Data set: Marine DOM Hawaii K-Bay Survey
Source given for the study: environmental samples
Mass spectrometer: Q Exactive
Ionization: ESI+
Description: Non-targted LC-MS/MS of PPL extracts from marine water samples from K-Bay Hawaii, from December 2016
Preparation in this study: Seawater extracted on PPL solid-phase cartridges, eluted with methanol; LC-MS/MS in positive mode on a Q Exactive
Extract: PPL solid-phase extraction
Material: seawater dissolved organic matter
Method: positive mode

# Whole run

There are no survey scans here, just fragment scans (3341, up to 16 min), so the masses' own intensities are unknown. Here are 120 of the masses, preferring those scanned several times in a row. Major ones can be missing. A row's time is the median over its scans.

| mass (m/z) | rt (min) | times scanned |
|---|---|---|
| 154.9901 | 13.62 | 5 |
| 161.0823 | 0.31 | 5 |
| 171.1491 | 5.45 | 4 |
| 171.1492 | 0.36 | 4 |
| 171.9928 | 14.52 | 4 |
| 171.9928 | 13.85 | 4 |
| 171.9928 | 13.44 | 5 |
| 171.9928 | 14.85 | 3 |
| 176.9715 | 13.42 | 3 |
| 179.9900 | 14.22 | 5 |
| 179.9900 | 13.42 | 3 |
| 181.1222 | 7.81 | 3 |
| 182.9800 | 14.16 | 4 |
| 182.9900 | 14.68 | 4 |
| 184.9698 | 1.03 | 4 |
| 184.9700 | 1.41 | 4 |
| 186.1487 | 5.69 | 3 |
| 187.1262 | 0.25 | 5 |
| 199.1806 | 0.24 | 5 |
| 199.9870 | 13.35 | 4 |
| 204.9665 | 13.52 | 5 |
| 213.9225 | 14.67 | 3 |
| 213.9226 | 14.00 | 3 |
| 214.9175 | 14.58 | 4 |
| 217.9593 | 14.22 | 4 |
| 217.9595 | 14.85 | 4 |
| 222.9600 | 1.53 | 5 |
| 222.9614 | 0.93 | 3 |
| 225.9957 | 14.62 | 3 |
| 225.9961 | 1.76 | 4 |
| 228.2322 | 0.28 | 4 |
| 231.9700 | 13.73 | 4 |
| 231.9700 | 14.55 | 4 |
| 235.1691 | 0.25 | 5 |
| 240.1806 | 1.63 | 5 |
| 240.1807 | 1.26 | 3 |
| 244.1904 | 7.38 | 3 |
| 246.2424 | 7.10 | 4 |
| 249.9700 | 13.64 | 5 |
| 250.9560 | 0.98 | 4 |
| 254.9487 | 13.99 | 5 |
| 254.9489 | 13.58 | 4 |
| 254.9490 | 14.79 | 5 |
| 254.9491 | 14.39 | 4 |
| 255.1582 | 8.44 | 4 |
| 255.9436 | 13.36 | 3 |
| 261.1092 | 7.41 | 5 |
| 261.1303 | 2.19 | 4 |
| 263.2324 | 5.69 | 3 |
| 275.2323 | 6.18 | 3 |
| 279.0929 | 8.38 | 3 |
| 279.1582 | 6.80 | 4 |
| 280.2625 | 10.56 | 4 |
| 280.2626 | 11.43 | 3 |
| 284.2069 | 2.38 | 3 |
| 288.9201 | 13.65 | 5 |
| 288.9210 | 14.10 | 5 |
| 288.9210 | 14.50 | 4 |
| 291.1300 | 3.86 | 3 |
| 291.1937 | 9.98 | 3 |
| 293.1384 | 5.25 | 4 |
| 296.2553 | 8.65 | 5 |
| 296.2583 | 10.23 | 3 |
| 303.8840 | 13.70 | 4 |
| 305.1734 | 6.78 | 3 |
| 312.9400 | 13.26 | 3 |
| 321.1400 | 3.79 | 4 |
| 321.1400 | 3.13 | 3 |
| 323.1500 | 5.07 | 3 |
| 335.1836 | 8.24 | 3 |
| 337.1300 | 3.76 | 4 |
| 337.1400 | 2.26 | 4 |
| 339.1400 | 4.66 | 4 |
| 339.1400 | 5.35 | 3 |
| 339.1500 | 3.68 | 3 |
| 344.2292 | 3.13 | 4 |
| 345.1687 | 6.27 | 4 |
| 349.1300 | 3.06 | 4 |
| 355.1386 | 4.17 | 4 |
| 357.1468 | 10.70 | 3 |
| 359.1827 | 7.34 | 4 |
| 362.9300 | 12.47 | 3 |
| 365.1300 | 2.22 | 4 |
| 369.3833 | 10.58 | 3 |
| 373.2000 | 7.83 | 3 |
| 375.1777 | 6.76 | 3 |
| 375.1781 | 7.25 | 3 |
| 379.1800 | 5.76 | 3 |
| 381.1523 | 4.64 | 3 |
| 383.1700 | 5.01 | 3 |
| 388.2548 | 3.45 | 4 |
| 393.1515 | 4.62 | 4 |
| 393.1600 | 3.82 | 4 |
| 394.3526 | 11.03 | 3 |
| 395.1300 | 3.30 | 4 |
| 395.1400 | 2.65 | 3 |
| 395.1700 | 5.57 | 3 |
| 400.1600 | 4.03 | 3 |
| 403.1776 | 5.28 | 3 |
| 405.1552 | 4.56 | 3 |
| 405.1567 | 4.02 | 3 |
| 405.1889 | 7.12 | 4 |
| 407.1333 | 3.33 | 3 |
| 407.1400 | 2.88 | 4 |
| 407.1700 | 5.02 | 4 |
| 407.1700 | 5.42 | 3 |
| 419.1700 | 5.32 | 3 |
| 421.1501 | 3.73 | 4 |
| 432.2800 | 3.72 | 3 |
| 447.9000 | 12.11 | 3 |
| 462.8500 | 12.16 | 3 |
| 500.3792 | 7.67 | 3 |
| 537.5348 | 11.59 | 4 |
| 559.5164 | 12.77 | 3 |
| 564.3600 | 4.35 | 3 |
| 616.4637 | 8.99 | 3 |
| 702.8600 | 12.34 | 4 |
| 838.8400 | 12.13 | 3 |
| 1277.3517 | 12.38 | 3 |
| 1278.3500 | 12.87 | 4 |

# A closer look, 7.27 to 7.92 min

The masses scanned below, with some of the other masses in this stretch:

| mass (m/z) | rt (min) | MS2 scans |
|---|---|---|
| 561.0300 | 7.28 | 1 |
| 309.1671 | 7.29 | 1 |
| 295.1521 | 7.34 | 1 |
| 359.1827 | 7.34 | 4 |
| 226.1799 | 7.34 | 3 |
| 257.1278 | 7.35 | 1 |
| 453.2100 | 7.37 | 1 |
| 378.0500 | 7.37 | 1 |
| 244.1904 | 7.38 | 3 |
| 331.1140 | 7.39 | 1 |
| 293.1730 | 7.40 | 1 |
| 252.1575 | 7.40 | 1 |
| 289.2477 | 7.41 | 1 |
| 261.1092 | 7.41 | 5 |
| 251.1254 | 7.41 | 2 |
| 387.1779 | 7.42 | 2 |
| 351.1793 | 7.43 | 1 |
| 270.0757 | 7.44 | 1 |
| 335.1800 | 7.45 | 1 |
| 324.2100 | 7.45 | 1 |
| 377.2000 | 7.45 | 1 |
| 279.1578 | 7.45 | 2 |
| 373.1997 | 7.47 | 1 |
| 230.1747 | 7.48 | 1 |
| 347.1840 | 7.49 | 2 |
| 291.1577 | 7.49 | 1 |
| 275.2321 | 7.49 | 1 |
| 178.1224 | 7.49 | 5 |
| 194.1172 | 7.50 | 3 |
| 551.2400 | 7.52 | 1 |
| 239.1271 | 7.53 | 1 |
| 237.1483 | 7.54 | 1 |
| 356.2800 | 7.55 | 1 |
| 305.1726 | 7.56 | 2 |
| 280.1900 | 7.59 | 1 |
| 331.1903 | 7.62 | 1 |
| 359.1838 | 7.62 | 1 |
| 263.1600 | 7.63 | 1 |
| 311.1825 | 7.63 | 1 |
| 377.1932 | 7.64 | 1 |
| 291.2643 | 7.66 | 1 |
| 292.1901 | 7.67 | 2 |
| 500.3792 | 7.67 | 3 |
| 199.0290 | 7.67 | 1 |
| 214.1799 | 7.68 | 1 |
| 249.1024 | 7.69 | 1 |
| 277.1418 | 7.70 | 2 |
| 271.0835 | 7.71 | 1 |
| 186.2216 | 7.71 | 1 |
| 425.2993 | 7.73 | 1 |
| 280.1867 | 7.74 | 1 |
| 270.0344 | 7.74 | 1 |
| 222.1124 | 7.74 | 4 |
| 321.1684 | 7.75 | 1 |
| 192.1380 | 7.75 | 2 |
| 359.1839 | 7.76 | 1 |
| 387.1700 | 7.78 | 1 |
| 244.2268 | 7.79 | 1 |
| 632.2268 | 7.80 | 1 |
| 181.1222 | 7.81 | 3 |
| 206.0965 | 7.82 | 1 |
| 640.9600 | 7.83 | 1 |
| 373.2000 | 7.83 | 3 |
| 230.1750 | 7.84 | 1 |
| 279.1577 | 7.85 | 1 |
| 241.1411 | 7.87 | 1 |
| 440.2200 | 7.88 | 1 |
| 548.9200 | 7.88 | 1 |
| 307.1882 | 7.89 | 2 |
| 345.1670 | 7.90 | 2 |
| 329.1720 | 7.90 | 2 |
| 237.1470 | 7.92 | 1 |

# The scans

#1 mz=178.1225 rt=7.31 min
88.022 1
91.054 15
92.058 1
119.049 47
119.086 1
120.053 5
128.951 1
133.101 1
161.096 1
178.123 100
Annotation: The ion is C11H16NO+.
Fragment ions: m/z 91.054 C7H7+ loss of C4H9NO | m/z 119.049 C8H7O+ loss of C3H9N | m/z 178.123 C11H16NO+ precursor

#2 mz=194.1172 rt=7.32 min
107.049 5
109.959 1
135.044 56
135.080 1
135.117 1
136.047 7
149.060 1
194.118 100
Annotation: The ion is C11H16NO2+.
Fragment ions: m/z 107.049 C7H7O+ loss of C4H9NO | m/z 135.044 C8H7O2+ loss of C3H9N | m/z 194.118 C11H16NO2+ precursor

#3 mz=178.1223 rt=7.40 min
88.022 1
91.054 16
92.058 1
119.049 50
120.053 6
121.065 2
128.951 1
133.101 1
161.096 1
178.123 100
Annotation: The ion is C11H16NO+.
Fragment ions: m/z 91.054 C7H7+ loss of C4H9NO | m/z 119.049 C8H7O+ loss of C3H9N | m/z 178.123 C11H16NO+ precursor

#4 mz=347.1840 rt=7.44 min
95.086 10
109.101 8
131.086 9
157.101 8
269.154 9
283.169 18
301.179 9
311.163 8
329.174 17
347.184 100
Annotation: The ion is C20H27O5+.
Fragment ions: m/z 95.086 C7H11+ | m/z 109.101 C8H13+ | m/z 131.086 C10H11+ | m/z 157.101 C12H13+ loss of C8H14O5 | m/z 269.154 C18H21O2+ loss of C2H6O3 | m/z 283.169 C19H23O2+ loss of CH2O2 + H2O | m/z 301.179 C19H25O3+ loss of CH2O2 | m/z 311.163 C20H23O3+ loss of 2 H2O | m/z 329.174 C20H25O4+ loss of H2O | m/z 347.184 C20H27O5+ precursor

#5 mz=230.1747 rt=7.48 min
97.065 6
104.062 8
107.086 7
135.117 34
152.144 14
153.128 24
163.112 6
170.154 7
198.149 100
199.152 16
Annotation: Likely formula C12H23NO3 ([M+H]+, ion C12H24NO3+). Class: Fatty Acyls.
Fragment ions: m/z 97.065 C6H9O+ loss of C6H15NO2 | m/z 107.086 C8H11+ | m/z 135.117 C10H15+ | m/z 152.144 C10H18N+ loss of C2H6O3 | m/z 153.128 C10H17O+ loss of C2H7NO2 | m/z 163.112 C11H15O+ | m/z 170.154 C10H20NO+ loss of C2H4O2 | m/z 198.149 C11H20NO2+ loss of CH4O

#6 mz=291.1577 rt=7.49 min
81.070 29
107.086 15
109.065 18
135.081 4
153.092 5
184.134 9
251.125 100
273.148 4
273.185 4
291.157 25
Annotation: Tentative composition C15H24NaO4+.
Fragment ions: m/z 81.070 C6H9+ | m/z 107.086 C8H11+ loss of C7H13NaO4 | m/z 109.065 C7H9O+ loss of C8H15NaO3 | m/z 153.092 C9H13O2+ loss of C6H11NaO2 | m/z 251.125 C12H20NaO4+ loss of C3H4 | m/z 291.157 C15H24NaO4+ precursor

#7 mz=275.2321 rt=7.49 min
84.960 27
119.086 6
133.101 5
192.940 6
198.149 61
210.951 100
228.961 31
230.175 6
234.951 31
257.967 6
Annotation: Unassigned.

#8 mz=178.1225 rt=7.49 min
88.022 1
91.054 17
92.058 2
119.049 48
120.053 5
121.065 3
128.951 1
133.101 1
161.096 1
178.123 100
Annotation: The ion is C11H16NO+.
Fragment ions: m/z 91.054 C7H7+ loss of C4H9NO | m/z 119.049 C8H7O+ loss of C3H9N | m/z 121.065 C8H9O+ loss of C3H7N | m/z 178.123 C11H16NO+ precursor

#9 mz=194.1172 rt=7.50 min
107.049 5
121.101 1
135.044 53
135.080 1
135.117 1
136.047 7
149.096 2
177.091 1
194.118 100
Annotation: The ion is C11H16NO2+.
Fragment ions: m/z 107.049 C7H7O+ loss of C4H9NO | m/z 135.044 C8H7O2+ loss of C3H9N | m/z 194.118 C11H16NO2+ precursor

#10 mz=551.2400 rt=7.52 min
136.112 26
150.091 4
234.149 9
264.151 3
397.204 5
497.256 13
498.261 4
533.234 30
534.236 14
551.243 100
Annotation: Low-mass fragments fit 136.112 C9H14N+.

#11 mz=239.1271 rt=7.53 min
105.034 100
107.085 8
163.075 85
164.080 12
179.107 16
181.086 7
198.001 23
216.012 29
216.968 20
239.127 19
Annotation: Likely formula C13H18O4 ([M+H]+, ion C13H19O4+). Class: Benzene and substituted derivatives.
Structure candidates for C13H18O4 [M+H]+, most likely first: 1-(2-hydroxypropoxy)propan-2-yl benzoate, CC(O)COCC(C)OC(=O)c1ccccc1, p=14% | (2,4-dihydroxy-3-methylpentyl) benzoate, CC(O)C(C)C(O)COC(=O)c1ccccc1, p=4% | not listed, p=82%
Fragment ions: m/z 105.034 C7H5O+ loss of C6H14O3 | m/z 107.085 C8H11+ loss of C5H8O4 | m/z 163.075 C10H11O2+ loss of C3H8O2 | m/z 179.107 C11H15O2+ loss of C2H4O2 | m/z 181.086 C10H13O3+ loss of C3H6O | m/z 239.127 C13H19O4+ precursor

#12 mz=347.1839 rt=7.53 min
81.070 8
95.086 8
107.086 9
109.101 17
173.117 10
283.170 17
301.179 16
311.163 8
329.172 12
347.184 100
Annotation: The ion is C20H27O5+.
Fragment ions: m/z 81.070 C6H9+ | m/z 95.086 C7H11+ | m/z 107.086 C8H11+ | m/z 109.101 C8H13+ | m/z 173.117 C9H17O3+ loss of C11H10O2 | m/z 283.170 C19H23O2+ loss of CH2O2 + H2O | m/z 301.179 C19H25O3+ loss of CH2O2 | m/z 311.163 C20H23O3+ loss of 2 H2O | m/z 347.184 C20H27O5+ precursor

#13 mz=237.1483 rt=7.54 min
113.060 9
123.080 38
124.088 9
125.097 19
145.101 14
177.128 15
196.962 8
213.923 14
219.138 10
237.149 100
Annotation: The ion is C14H21O3+.
Fragment ions: m/z 113.060 C6H9O2+ loss of C8H12O | m/z 123.080 C8H11O+ loss of C6H10O2 | m/z 125.097 C8H13O+ loss of C6H8O2 | m/z 145.101 C11H13+ loss of C3H8O3 | m/z 177.128 C12H17O+ loss of C2H4O2 | m/z 219.138 C14H19O2+ loss of H2O | m/z 237.149 C14H21O3+ precursor

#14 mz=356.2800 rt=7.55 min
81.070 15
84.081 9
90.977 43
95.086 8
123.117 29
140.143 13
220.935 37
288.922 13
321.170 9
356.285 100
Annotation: Low-mass fragments fit 140.143 C9H18N+, 123.117 C9H15+, 95.086 C7H11+, 84.081 C5H10N+, 81.070 C6H9+. Often a marker: 84.081 (lysine or pipecolate immonium); isomers are possible.

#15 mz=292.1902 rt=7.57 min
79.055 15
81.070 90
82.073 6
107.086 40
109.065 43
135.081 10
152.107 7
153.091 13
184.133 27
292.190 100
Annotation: Tentative composition C17H26NO3+.
Fragment ions: m/z 79.055 C6H7+ | m/z 81.070 C6H9+ | m/z 107.086 C8H11+ loss of C9H15NO3 | m/z 109.065 C7H9O+ loss of C10H17NO2 | m/z 135.081 C9H11O+ loss of C8H15NO2 | m/z 152.107 C9H14NO+ loss of C8H12O2 | m/z 153.091 C9H13O2+ loss of C8H13NO | m/z 184.133 C10H18NO2+ loss of C7H8O | m/z 292.190 C17H26NO3+ precursor

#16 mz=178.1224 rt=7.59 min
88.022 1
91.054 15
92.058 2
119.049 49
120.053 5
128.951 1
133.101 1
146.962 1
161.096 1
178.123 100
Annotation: The ion is C11H16NO+.
Fragment ions: m/z 91.054 C7H7+ loss of C4H9NO | m/z 119.049 C8H7O+ loss of C3H9N | m/z 178.123 C11H16NO+ precursor

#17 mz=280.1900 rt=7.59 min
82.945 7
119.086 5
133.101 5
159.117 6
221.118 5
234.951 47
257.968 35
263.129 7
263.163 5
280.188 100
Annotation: Neutral losses: NH3 to 263.163, C3H9N to 221.118. Low-mass fragments fit 159.117 C12H15+, 133.101 C10H13+, 119.086 C9H11+.

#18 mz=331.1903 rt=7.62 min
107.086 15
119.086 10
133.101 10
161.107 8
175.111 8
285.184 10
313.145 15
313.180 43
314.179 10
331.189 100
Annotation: Likely formula C20H26O4 ([M+H]+, ion C20H27O4+).
Fragment ions: m/z 107.086 C8H11+ | m/z 119.086 C9H11+ | m/z 133.101 C10H13+ loss of C10H14O4 | m/z 175.111 C12H15O+ loss of C8H12O3 | m/z 285.184 C19H25O2+ loss of CH2O2 | m/z 313.180 C20H25O3+ loss of H2O | m/z 331.189 C20H27O4+ precursor

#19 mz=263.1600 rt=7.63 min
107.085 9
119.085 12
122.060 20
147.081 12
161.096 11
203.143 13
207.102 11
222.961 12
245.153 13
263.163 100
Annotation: Low-mass fragments fit 107.085 C8H11+.

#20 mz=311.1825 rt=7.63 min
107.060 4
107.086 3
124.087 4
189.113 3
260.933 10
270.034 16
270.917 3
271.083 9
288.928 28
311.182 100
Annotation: Low-mass fragments fit 107.086 C8H11+, 107.060 C6H7N2+.

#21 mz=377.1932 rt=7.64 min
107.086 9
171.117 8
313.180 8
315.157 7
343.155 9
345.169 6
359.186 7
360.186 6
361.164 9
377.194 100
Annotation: Tentative composition C21H29O6+. This scan alone may not settle the call.
Fragment ions: m/z 107.086 C8H11+ | m/z 171.117 C13H15+ | m/z 313.180 C20H25O3+ loss of CH2O2 + H2O | m/z 315.157 C19H23O4+ loss of C2H6O2 | m/z 343.155 C20H23O5+ | m/z 345.169 C20H25O5+ loss of CH4O | m/z 359.186 C21H27O5+ loss of H2O | m/z 361.164 C20H25O6+ loss of CH4 | m/z 377.194 C21H29O6+ precursor

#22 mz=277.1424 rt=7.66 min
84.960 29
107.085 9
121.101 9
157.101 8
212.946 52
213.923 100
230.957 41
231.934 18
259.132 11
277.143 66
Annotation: The ion is C16H21O4+. This scan alone may not settle the call. Some main peaks are unassigned, so the spectrum may be mixed.

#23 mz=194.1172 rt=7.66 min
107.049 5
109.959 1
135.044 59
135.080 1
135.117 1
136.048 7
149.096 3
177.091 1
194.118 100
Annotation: The ion is C11H16NO2+.
Fragment ions: m/z 107.049 C7H7O+ loss of C4H9NO | m/z 135.044 C8H7O2+ loss of C3H9N | m/z 149.096 C10H13O+ loss of CH3NO | m/z 194.118 C11H16NO2+ precursor

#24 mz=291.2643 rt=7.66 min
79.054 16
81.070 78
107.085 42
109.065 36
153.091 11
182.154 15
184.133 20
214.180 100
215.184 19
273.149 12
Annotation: Low-mass fragments fit 81.070 C6H9+, 79.054 C6H7+.

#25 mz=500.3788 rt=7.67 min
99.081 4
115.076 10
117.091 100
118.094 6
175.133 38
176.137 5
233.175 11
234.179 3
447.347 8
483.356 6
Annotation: Likely PPG (8), CC(O)COC(C)COC(C)COC(C)COC(C)COC(C)COC(C)COC(C)CO (C24H50O9, [M+NH4]+). Class: Organooxygen compounds.
Structure candidates for C24H50O9 [M+NH4]+, most likely first: PPG (8), CC(O)COC(C)COC(C)COC(C)COC(C)COC(C)COC(C)COC(C)CO, p=76% | OCCCOCCCOCCCOCCCOCCCOCCCOCCCOCCCO, p=5% | CC(O)COC(C)COC(C)COC(C)COCC(C)OCC(C)OCC(C)OCC(C)O, p=4% | not listed, p=15%
Fragment ions: m/z 115.076 C6H11O2+ | m/z 117.091 C6H13O2+ | m/z 175.133 C9H19O3+ | m/z 233.175 C12H25O4+ | m/z 483.356 C24H51O9+ loss of NH3

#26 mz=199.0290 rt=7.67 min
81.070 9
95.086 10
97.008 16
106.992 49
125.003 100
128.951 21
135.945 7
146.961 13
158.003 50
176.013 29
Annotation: Reads as inorganic or metal-containing ion. This scan alone may not settle the call.

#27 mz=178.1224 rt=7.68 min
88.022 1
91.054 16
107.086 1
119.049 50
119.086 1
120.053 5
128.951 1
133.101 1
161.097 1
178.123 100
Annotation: The ion is C11H16NO+.
Fragment ions: m/z 91.054 C7H7+ loss of C4H9NO | m/z 119.049 C8H7O+ loss of C3H9N | m/z 178.123 C11H16NO+ precursor

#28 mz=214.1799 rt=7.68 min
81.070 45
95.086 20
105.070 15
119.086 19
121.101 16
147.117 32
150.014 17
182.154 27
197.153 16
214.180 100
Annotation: Likely formula C12H23NO2 ([M+H]+, ion C12H24NO2+).
Fragment ions: m/z 81.070 C6H9+ loss of C6H15NO2 | m/z 95.086 C7H11+ loss of C5H13NO2 | m/z 105.070 C8H9+ | m/z 119.086 C9H11+ | m/z 121.101 C9H13+ | m/z 147.117 C11H15+ | m/z 182.154 C11H20NO+ loss of CH4O | m/z 197.153 C12H21O2+ loss of NH3 | m/z 214.180 C12H24NO2+ precursor

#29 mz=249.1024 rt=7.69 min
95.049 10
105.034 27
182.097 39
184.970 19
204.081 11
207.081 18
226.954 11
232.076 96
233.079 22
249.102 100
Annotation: Likely formula C16H12N2O ([M+H]+, ion C16H13N2O+).
Structure candidates for C16H12N2O [M+H]+, most likely first: 2-cyano-3,3-diphenylprop-2-enamide, N#CC(C(N)=O)=C(c1ccccc1)c1ccccc1, p=51% | 5-imino-3,4-diphenylpyrrol-2-one, N=C1NC(=O)C(c2ccccc2)=C1c1ccccc1, p=3% | not listed, p=46%
Fragment ions: m/z 95.049 C6H7O+ loss of C10H6N2 | m/z 105.034 C7H5O+ loss of C9H8N2 | m/z 182.097 C13H12N+ loss of C3HNO | m/z 204.081 C15H10N+ loss of CH3NO | m/z 207.081 C15H11O+ loss of CH2N2 | m/z 232.076 C16H10NO+ loss of NH3 | m/z 249.102 C16H13N2O+ precursor

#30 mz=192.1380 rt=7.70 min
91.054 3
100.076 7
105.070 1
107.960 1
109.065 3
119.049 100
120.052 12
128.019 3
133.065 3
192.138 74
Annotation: The ion is C12H18NO+. Class: Benzene and substituted derivatives.
Fragment ions: m/z 100.076 C5H10NO+ loss of C7H8 | m/z 119.049 C8H7O+ loss of C4H11N | m/z 192.138 C12H18NO+ precursor

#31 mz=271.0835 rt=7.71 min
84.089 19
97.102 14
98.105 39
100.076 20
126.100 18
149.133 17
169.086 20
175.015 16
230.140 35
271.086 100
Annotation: Comes out with scan 29, and together they fit one molecule, C16H12N2O, as [M+H]+ there and [M+Na]+ here. So this ion is probably C16H12N2NaO+.

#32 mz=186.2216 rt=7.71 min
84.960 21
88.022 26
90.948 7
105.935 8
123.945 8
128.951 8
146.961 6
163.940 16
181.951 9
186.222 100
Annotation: Tentative composition C12H28N+. This spectrum alone may not be enough to confirm it.

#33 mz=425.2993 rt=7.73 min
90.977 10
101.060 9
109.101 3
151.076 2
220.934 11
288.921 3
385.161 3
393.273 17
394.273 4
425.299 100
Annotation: Neutral losses: CH4O to 393.273. Low-mass fragments fit 109.101 C8H13+.

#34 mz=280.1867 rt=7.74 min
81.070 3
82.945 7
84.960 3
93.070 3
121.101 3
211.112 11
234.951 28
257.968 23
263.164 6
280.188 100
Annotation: Low-mass fragments fit 81.070 C6H9+.

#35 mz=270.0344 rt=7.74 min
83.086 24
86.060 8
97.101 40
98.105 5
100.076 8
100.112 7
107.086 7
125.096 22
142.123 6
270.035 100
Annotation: Ranked ion formulas (unconfirmed): C12H13ClNO2S+ 0.46.

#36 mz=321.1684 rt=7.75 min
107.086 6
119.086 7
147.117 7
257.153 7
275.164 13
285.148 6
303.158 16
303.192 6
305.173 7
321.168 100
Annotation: Likely formula C18H24O5 ([M+H]+, ion C18H25O5+).
Fragment ions: m/z 107.086 C8H11+ | m/z 119.086 C9H11+ | m/z 147.117 C11H15+ loss of C7H10O5 | m/z 257.153 C17H21O2+ loss of CH2O2 + H2O | m/z 275.164 C17H23O3+ loss of CH2O2 | m/z 285.148 C18H21O3+ loss of 2 H2O | m/z 303.158 C18H23O4+ loss of H2O | m/z 321.168 C18H25O5+ precursor

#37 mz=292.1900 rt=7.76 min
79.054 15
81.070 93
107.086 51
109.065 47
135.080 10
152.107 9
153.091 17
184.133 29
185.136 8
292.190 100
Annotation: Tentative composition C17H26NO3+.
Fragment ions: m/z 79.054 C6H7+ | m/z 81.070 C6H9+ | m/z 107.086 C8H11+ loss of C9H15NO3 | m/z 109.065 C7H9O+ loss of C10H17NO2 | m/z 135.080 C9H11O+ loss of C8H15NO2 | m/z 152.107 C9H14NO+ loss of C8H12O2 | m/z 153.091 C9H13O2+ loss of C8H13NO | m/z 184.133 C10H18NO2+ loss of C7H8O | m/z 292.190 C17H26NO3+ precursor

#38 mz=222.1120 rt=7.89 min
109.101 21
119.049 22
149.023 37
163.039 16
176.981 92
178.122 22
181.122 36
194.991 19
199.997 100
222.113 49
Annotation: Tentative composition C12H16NO3+. This scan alone may not settle the call. Some main peaks are unassigned, so the spectrum may be mixed.

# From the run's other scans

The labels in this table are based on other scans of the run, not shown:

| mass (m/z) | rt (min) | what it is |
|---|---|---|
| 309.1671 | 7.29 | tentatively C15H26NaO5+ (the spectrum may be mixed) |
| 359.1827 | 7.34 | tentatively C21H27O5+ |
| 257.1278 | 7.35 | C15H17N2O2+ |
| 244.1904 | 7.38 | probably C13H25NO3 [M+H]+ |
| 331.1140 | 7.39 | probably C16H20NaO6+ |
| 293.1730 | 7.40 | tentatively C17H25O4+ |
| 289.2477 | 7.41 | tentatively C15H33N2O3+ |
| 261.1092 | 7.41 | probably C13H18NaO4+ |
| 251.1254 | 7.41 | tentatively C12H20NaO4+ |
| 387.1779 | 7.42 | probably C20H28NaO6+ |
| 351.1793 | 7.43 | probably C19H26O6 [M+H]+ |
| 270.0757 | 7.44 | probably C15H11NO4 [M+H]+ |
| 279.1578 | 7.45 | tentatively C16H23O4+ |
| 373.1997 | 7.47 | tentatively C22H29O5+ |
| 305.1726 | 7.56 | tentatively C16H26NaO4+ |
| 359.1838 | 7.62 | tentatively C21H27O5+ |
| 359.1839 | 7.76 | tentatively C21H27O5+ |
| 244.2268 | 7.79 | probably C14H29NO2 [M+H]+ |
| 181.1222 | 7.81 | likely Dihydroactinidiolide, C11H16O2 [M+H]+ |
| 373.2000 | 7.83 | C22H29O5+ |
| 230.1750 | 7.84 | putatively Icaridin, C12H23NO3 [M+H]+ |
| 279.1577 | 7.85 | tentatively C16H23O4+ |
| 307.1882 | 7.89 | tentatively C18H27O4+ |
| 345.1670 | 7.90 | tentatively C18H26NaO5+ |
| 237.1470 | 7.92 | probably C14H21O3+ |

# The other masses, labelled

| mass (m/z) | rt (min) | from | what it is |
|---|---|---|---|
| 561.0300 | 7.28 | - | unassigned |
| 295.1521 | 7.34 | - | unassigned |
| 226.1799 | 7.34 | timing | probably [M+H-H2O]+ of the molecule that gives 244.1904 (C13H25NO3) |
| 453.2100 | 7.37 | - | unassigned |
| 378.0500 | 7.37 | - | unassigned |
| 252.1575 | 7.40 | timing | probably [M+Na]+ of the molecule that gives 230.1747 (C12H23NO3) |
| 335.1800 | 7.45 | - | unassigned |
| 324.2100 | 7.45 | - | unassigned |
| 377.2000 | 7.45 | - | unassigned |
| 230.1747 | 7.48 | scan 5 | probably C12H23NO3 [M+H]+ |
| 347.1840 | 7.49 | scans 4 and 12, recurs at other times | C20H27O5+ (perhaps background, or a peak's tail) |
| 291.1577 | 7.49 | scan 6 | tentatively C15H24NaO4+ |
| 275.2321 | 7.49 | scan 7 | unassigned |
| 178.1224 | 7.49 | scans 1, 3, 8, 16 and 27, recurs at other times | C11H16NO+ (perhaps background, or a peak's tail) |
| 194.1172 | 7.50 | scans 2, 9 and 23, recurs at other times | C11H16NO2+ (perhaps background, or a peak's tail) |
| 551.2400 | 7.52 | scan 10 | unassigned |
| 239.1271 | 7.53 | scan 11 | probably C13H18O4 [M+H]+ |
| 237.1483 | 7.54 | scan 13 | C14H21O3+ |
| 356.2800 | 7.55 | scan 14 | unassigned |
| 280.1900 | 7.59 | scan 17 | unassigned |
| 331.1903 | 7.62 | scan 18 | probably C20H26O4 [M+H]+ |
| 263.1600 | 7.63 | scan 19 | unassigned |
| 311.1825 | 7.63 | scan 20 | unassigned |
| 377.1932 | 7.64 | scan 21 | tentatively C21H29O6+ |
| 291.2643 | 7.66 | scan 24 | unassigned |
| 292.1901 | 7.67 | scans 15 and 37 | tentatively C17H26NO3+ |
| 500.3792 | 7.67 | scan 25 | likely PPG (8), C24H50O9 [M+NH4]+, usually a lab contaminant |
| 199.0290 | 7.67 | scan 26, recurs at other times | probably an inorganic or metal-containing ion (perhaps background, or a peak's tail) |
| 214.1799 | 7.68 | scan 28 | probably C12H23NO2 [M+H]+ |
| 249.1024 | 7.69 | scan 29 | probably C16H12N2O [M+H]+ |
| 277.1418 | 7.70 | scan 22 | probably C16H21O4+ (the spectrum may be mixed) |
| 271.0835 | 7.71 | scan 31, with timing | probably [M+Na]+ of the molecule that gives 249.1024 (C16H12N2O) |
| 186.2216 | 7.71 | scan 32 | tentatively C12H28N+ |
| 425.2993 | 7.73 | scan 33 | unassigned |
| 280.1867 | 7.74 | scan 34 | unassigned |
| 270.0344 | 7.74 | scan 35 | unassigned |
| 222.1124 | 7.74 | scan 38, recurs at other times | tentatively C12H16NO3+ (the spectrum may be mixed) (perhaps background, or a peak's tail) |
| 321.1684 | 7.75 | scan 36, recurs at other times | probably C18H24O5 [M+H]+ (perhaps background, or a peak's tail) |
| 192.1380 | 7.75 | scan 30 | C12H18NO+ |
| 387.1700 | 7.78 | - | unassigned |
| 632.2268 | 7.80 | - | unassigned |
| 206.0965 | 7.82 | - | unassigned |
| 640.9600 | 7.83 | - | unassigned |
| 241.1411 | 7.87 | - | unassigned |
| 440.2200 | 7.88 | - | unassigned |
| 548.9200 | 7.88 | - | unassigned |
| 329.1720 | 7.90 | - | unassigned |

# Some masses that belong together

- At 7.38 min, 2 masses probably come from one molecule, C13H25NO3: 244.1904 [M+H]+ and 226.1799 [M+H-H2O]+.
- At 7.48 min, 2 masses probably come from one molecule, C12H23NO3: 230.1747 [M+H]+ and 252.1575 [M+Na]+.
- At 7.69 min, 2 masses probably come from one molecule, C16H12N2O: 249.1024 [M+H]+ and 271.0835 [M+Na]+.